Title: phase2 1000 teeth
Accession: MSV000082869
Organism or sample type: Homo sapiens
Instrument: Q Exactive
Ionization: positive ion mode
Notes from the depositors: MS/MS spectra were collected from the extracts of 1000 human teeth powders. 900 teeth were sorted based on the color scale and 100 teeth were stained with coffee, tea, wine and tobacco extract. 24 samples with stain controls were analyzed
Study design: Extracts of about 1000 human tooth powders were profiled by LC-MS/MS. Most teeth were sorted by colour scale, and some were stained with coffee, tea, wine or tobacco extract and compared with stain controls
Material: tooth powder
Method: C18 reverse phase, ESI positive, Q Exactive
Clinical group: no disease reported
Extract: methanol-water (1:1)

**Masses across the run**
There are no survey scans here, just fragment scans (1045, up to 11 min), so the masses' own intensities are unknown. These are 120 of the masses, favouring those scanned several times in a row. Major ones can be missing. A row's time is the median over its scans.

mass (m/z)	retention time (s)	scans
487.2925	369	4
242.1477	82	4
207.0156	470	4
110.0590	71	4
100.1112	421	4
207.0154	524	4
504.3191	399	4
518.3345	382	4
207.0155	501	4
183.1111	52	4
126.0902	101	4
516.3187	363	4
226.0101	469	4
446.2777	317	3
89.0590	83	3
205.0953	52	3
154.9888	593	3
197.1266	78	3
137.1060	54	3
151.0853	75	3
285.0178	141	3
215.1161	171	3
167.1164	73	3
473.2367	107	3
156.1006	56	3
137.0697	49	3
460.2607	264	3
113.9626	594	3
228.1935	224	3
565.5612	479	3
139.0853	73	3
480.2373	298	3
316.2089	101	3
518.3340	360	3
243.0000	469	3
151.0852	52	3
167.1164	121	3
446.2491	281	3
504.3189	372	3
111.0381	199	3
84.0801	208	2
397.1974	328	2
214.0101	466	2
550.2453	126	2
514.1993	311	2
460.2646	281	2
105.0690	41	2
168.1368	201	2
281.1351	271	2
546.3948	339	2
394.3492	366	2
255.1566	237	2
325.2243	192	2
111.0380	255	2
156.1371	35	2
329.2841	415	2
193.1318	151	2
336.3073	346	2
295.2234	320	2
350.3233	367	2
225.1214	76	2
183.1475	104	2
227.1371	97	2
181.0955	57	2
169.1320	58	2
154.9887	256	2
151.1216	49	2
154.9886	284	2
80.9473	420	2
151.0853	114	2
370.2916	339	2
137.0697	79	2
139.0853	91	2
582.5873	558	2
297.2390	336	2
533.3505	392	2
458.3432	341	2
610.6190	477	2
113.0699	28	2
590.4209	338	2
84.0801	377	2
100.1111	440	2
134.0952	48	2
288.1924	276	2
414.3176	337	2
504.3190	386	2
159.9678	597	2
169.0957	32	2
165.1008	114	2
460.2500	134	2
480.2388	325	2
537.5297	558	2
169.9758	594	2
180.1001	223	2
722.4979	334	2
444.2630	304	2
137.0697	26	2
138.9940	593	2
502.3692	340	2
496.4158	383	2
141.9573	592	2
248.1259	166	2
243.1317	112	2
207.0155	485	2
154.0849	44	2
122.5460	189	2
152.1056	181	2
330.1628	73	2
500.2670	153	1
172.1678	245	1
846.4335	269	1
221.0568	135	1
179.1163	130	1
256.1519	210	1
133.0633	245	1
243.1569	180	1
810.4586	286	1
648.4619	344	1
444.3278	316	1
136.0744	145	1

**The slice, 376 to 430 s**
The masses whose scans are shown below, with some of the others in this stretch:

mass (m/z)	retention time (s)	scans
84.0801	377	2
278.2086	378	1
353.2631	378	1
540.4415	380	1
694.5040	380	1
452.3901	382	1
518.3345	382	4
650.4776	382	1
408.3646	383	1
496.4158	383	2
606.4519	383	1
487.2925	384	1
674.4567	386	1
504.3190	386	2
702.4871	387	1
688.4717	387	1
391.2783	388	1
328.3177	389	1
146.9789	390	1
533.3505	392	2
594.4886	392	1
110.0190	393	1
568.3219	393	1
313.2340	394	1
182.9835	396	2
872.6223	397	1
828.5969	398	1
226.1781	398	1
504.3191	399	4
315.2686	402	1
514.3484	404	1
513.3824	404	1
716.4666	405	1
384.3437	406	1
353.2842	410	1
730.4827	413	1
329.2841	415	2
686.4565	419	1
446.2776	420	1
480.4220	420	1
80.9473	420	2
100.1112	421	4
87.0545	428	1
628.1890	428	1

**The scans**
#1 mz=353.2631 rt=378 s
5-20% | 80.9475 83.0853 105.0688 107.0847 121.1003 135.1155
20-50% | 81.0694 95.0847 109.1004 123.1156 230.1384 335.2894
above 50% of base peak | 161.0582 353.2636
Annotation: Ion formula probably C19H38NaO4+.

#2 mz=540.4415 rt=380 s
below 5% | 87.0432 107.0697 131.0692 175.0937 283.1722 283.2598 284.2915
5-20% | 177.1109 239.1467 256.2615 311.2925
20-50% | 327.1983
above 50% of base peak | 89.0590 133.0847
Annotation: Tentatively CCCCCCCCCCCCCCOCCOCCOCCOCCOCCOCCOCCO or a related isomer (C28H58O8, [M+NH4]+). (p = 0.60). Likely class: Organooxygen compounds.
Peak assignments:
m/z 327.1983 C14H31O8+
m/z 256.2615 C16H34NO+
m/z 239.1467 C10H23O6+

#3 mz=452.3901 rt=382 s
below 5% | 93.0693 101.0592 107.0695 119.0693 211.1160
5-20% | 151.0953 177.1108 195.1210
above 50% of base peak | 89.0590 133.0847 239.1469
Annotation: [M+NH4]+ of C24H50O6; probably CCCCCCCCCCCCCCOCCOCCOCCOCCOCCO or a near isomer. (p = 0.75). Likely class: Organooxygen compounds.
Peak assignments:
m/z 239.1469 C10H23O6+
m/z 195.1210 C8H19O5+
m/z 151.0953 C6H15O4+

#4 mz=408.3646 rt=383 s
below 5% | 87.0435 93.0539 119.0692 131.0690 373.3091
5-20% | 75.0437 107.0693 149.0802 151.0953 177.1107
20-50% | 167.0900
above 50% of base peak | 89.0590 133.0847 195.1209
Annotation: Tentatively 2-[2-[2-(2-tetradecoxyethoxy)ethoxy]ethoxy]ethanol, CCCCCCCCCCCCCCOCCOCCOCCOCCO or a related isomer (C22H46O5, [M+NH4]+). (p = 0.59). Likely class: Organooxygen compounds. A better scan would help confirm this.
Peak assignments:
m/z 195.1209 C8H19O5+
m/z 167.0900 C6H15O5+
m/z 151.0953 C6H15O4+
m/z 149.0802 C6H13O4+
m/z 131.0690 C6H11O3+
m/z 119.0692 C5H11O3+
m/z 107.0693 C4H11O3+
m/z 75.0437 C3H7O2+

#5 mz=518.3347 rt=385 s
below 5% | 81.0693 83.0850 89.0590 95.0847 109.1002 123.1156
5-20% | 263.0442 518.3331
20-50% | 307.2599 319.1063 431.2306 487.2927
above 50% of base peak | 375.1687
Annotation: Mass differences fit CH5N to 487.2927. Candidate ion formulas, none certain: C30H49NO4P+ 0.43.

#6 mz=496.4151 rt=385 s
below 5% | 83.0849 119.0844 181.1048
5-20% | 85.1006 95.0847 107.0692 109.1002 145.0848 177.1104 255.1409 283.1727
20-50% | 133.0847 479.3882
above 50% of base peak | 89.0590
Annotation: Tentatively 3,6,9,12,15,18-Hexaoxadotriacontan-1-ol, CCCCCCCCCCCCCCOCCOCCOCCOCCOCCOCCO or a related isomer (C26H54O7, [M+NH4]+). (p = 0.56). Likely class: Organooxygen compounds.
Peak assignments:
m/z 479.3882 C26H55O7+ (NH3 lost)
m/z 283.1727 C12H27O7+
m/z 255.1409 C10H23O7+
m/z 145.0848 C7H13O3+
m/z 119.0844 C9H11+
m/z 109.1002 C8H13+
m/z 107.0692 C4H11O3+
m/z 95.0847 C7H11+
m/z 85.1006 C6H13+

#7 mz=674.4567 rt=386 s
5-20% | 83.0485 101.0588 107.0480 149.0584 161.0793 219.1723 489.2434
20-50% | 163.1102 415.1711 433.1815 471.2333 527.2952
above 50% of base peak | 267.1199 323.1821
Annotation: [M+NH4]+ of C39H60O8, probably CC(C)(C)c1cc(CCC(=O)OCC(CO)(CO)COC(=O)CCc2cc(C(C)(C)C)c(O)c(C(C)(C)C)c2)cc(C(C)(C)C)c1O. (p = 0.77). Likely class: Benzene and substituted derivatives.
Peak assignments:
m/z 489.2434 C27H37O8+
m/z 433.1815 C23H29O8+
m/z 323.1821 C18H27O5+
m/z 267.1199 C14H19O5+
m/z 219.1723 C15H23O+ from *Cc1cc(C(C)(C)C)c(O)c(C(C)(C)C)c1
m/z 163.1102 C11H15O+
m/z 161.0793 C7H13O4+
m/z 149.0584 C9H9O2+
m/z 107.0480 C7H7O+ hydroxybenzyl
m/z 101.0588 C5H9O2+
m/z 83.0485 C5H7O+
Ranked candidates for C39H60O8 [M+NH4]+:
CC(C)(C)c1cc(CCC(=O)OCC(CO)(CO)COC(=O)CCc2cc(C(C)(C)C)c(O)c(C(C)(C)C)c2)cc(C(C)(C)C)c1O: 0.77
other: 0.23

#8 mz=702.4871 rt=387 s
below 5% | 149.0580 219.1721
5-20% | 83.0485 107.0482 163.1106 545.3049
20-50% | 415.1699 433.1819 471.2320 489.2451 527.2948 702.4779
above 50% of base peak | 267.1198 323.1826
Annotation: Tentatively COCC(COC)(COC(=O)CCc1cc(C(C)(C)C)c(O)c(C(C)(C)C)c1)COC(=O)CCc1cc(C(C)(C)C)c(O)c(C(C)(C)C)c1 or a related isomer (C41H64O8, [M+NH4]+). (p = 0.51).
Peak assignments:
m/z 545.3049 C31H45O8+
m/z 489.2451 C27H37O8+
m/z 433.1819 C23H29O8+
m/z 323.1826 C18H27O5+
m/z 267.1198 C14H19O5+
m/z 219.1721 C15H23O+
m/z 163.1106 C11H15O+
m/z 149.0580 C9H9O2+
m/z 107.0482 C7H7O+
m/z 83.0485 C5H7O+

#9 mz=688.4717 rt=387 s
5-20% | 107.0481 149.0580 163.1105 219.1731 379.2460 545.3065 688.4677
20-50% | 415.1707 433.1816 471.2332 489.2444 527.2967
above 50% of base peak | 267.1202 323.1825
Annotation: C40H66NO8+; most likely C40H62O8 as [M+NH4]+. No structure assigned. (p = 0.73). Likely class: Benzene and substituted derivatives.
Peak assignments:
m/z 688.4677 C40H66NO8+ precursor
m/z 545.3065 C31H45O8+
m/z 489.2444 C27H37O8+
m/z 433.1816 C23H29O8+
m/z 379.2460 C22H35O5+
m/z 323.1825 C18H27O5+
m/z 267.1202 C14H19O5+
m/z 219.1731 C15H23O+
m/z 163.1105 C11H15O+
m/z 149.0580 C9H9O2+
m/z 107.0481 C7H7O+

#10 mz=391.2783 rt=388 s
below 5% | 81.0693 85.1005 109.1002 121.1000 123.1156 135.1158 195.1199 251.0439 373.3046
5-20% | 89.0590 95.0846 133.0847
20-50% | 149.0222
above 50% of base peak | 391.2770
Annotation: Small ions: 135.1158 C10H15+, 133.0847 C6H13O3+, 123.1156 C9H15+, 121.1000 C9H13+, 109.1002 C8H13+, 95.0846 C7H11+, 89.0590 C4H9O2+, 85.1005 C6H13+, 81.0693 C6H9+.

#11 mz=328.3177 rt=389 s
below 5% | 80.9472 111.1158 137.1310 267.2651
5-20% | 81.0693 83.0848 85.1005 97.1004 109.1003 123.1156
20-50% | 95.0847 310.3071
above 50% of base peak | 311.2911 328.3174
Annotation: [M+H]+ of C20H41NO2; probably NAE 18:0, CCCCCCCCCCCCCCCCCC(=O)NCCO or a near isomer. (p = 0.82). Likely class: Organonitrogen compounds.
Peak assignments:
m/z 328.3174 C20H42NO2+ precursor
m/z 311.2911 C20H39O2+ (NH3 lost)
m/z 310.3071 C20H40NO+ (H2O lost)
m/z 123.1156 C9H15+
m/z 111.1158 C8H15+
m/z 109.1003 C8H13+
m/z 97.1004 C7H13+
m/z 95.0847 C7H11+
m/z 85.1005 C6H13+
m/z 83.0848 C6H11+
m/z 81.0693 C6H9+

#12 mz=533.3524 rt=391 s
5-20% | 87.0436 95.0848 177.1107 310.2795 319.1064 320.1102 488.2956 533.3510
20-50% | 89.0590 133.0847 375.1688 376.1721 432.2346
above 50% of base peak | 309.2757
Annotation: Mass differences fit C2H7N to 488.2956. Small ions: 133.0847 C6H13O3+, 95.0848 C7H11+, 89.0590 C4H9O2+, 87.0436 C4H7O2+. Candidate ion formulas, none certain: C30H49N2O6+ 0.19.

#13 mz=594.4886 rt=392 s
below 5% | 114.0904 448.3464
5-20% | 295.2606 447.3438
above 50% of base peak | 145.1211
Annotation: Candidate ion formulas, none certain: C32H68NO8+ 0.55. If right, neutral C32H64O8, [M+NH4]+. If C32H68NO8+: assigned ions: 295.2606 C19H35O2+, 145.1211 C8H17O2+.

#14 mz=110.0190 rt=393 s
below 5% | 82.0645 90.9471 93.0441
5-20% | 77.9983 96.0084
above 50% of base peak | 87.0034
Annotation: Reads as inorganic or metal-containing ion. (p = 0.92)

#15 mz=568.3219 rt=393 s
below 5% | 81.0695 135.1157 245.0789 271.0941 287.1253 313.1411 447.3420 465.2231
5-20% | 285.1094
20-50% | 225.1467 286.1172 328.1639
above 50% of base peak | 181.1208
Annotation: Candidate ion formulas, none certain: C33H46NO7+ 0.84. If C33H46NO7+: fragment formulas: 285.1094 C17H17O4+, 225.1467 C13H21O3+, 181.1208 C11H17O2+.

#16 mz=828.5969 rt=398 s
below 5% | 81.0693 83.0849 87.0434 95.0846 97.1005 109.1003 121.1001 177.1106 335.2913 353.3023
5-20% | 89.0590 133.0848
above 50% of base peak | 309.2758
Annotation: Tentatively CCCCCCCCC=CCCCCCCCC(=O)OCCOCCOCCOCCOCCOCCOCCOCCOCCOCCOCCOCCO or a related isomer (C42H82O14, [M+NH4]+). (p = 0.68).
Peak assignments:
m/z 309.2758 C20H37O2+
m/z 133.0848 C6H13O3+
m/z 89.0590 C4H9O2+

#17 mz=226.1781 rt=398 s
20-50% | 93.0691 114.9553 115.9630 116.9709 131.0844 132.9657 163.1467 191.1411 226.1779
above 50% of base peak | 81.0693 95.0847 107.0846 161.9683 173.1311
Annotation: C13H24NO2+; most likely C13H23NO2 as [M+H]+. No structure assigned. (p = 0.74).
Peak assignments:
m/z 226.1779 C13H24NO2+ precursor
m/z 191.1411 C13H19O+ (H2O + NH3 lost)
m/z 173.1311 C13H17+ (2 H2O + NH3 lost)
m/z 163.1467 C12H19+ (CH5NO2 lost)
m/z 131.0844 C10H11+
m/z 107.0846 C8H11+
m/z 95.0847 C7H11+
m/z 93.0691 C7H9+
m/z 81.0693 C6H9+

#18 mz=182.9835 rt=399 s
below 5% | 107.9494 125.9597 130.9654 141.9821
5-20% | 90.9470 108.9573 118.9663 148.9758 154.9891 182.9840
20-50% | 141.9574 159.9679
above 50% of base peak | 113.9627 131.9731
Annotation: Reads as inorganic or metal-containing ion. (p = 0.80)

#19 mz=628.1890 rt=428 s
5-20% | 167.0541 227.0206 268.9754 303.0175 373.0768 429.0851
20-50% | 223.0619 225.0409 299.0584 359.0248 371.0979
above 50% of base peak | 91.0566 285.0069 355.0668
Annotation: Reads as siloxane background ion. (p = 0.95)

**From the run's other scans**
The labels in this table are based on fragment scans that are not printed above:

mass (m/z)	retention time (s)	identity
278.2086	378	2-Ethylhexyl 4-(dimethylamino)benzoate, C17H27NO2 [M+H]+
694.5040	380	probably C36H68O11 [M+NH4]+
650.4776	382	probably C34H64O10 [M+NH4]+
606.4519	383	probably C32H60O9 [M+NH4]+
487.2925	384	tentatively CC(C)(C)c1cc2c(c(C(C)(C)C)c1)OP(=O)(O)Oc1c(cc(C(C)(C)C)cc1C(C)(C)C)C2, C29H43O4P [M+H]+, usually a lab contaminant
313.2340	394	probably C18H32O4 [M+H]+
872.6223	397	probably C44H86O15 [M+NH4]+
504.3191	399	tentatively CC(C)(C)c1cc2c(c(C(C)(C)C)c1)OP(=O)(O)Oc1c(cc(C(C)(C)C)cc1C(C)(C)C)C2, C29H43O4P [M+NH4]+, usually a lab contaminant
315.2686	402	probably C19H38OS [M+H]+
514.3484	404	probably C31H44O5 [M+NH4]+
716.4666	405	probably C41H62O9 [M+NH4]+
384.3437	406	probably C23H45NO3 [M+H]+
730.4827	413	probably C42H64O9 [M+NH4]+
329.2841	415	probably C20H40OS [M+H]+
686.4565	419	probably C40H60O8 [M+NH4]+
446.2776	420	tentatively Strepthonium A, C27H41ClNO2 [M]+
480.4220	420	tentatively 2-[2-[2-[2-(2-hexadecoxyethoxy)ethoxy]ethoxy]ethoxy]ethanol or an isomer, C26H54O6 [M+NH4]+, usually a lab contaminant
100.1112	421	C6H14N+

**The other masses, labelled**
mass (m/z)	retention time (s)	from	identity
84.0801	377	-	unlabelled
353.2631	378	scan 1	tentatively C19H38NaO4+
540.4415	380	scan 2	tentatively CCCCCCCCCCCCCCOCCOCCOCCOCCOCCOCCOCCO or an isomer, C28H58O8 [M+NH4]+, usually a lab contaminant
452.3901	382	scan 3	likely CCCCCCCCCCCCCCOCCOCCOCCOCCOCCO or an isomer, C24H50O6 [M+NH4]+, usually a lab contaminant
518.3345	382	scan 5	unlabelled
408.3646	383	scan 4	tentatively 2-[2-[2-(2-tetradecoxyethoxy)ethoxy]ethoxy]ethanol or an isomer, C22H46O5 [M+NH4]+, usually a lab contaminant
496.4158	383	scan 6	tentatively 3,6,9,12,15,18-Hexaoxadotriacontan-1-ol or an isomer, C26H54O7 [M+NH4]+, usually a lab contaminant
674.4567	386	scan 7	likely CC(C)(C)c1cc(CCC(=O)OCC(CO)(CO)COC(=O)CCc2cc(C(C)(C)C)c(O)c(C(C)(C)C)c2)cc(C(C)(C)C)c1O, C39H60O8 [M+NH4]+, usually a lab contaminant
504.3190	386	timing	probably [M+NH4]+ of the molecule that gives 487.2925 (C29H43O4P), usually a lab contaminant
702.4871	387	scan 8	tentatively COCC(COC)(COC(=O)CCc1cc(C(C)(C)C)c(O)c(C(C)(C)C)c1)COC(=O)CCc1cc(C(C)(C)C)c(O)c(C(C)(C)C)c1 or an isomer, C41H64O8 [M+NH4]+, usually a lab contaminant
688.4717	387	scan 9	probably C40H62O8 [M+NH4]+
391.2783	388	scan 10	unlabelled
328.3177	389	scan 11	likely NAE 18:0 or an isomer, C20H41NO2 [M+H]+
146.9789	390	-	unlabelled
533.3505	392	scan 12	unlabelled
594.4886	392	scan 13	unlabelled
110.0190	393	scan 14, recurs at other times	probably an inorganic or metal-containing ion (perhaps background, or a peak's tail)
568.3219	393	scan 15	unlabelled
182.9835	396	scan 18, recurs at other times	probably an inorganic or metal-containing ion (perhaps background, or a peak's tail)
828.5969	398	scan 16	tentatively CCCCCCCCC=CCCCCCCCC(=O)OCCOCCOCCOCCOCCOCCOCCOCCOCCOCCOCCOCCO or an isomer, C42H82O14 [M+NH4]+, usually a lab contaminant
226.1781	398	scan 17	probably C13H23NO2 [M+H]+
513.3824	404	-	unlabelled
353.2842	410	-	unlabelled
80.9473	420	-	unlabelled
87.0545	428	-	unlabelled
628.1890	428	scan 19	probably a siloxane background ion

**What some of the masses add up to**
- At 384 s, 2 masses probably come from one molecule, tentatively CC(C)(C)c1cc2c(c(C(C)(C)C)c1)OP(=O)(O)Oc1c(cc(C(C)(C)C)cc1C(C)(C)C)C2 (C29H43O4P), usually a lab contaminant: 487.2925 [M+H]+ and 504.3190 [M+NH4]+.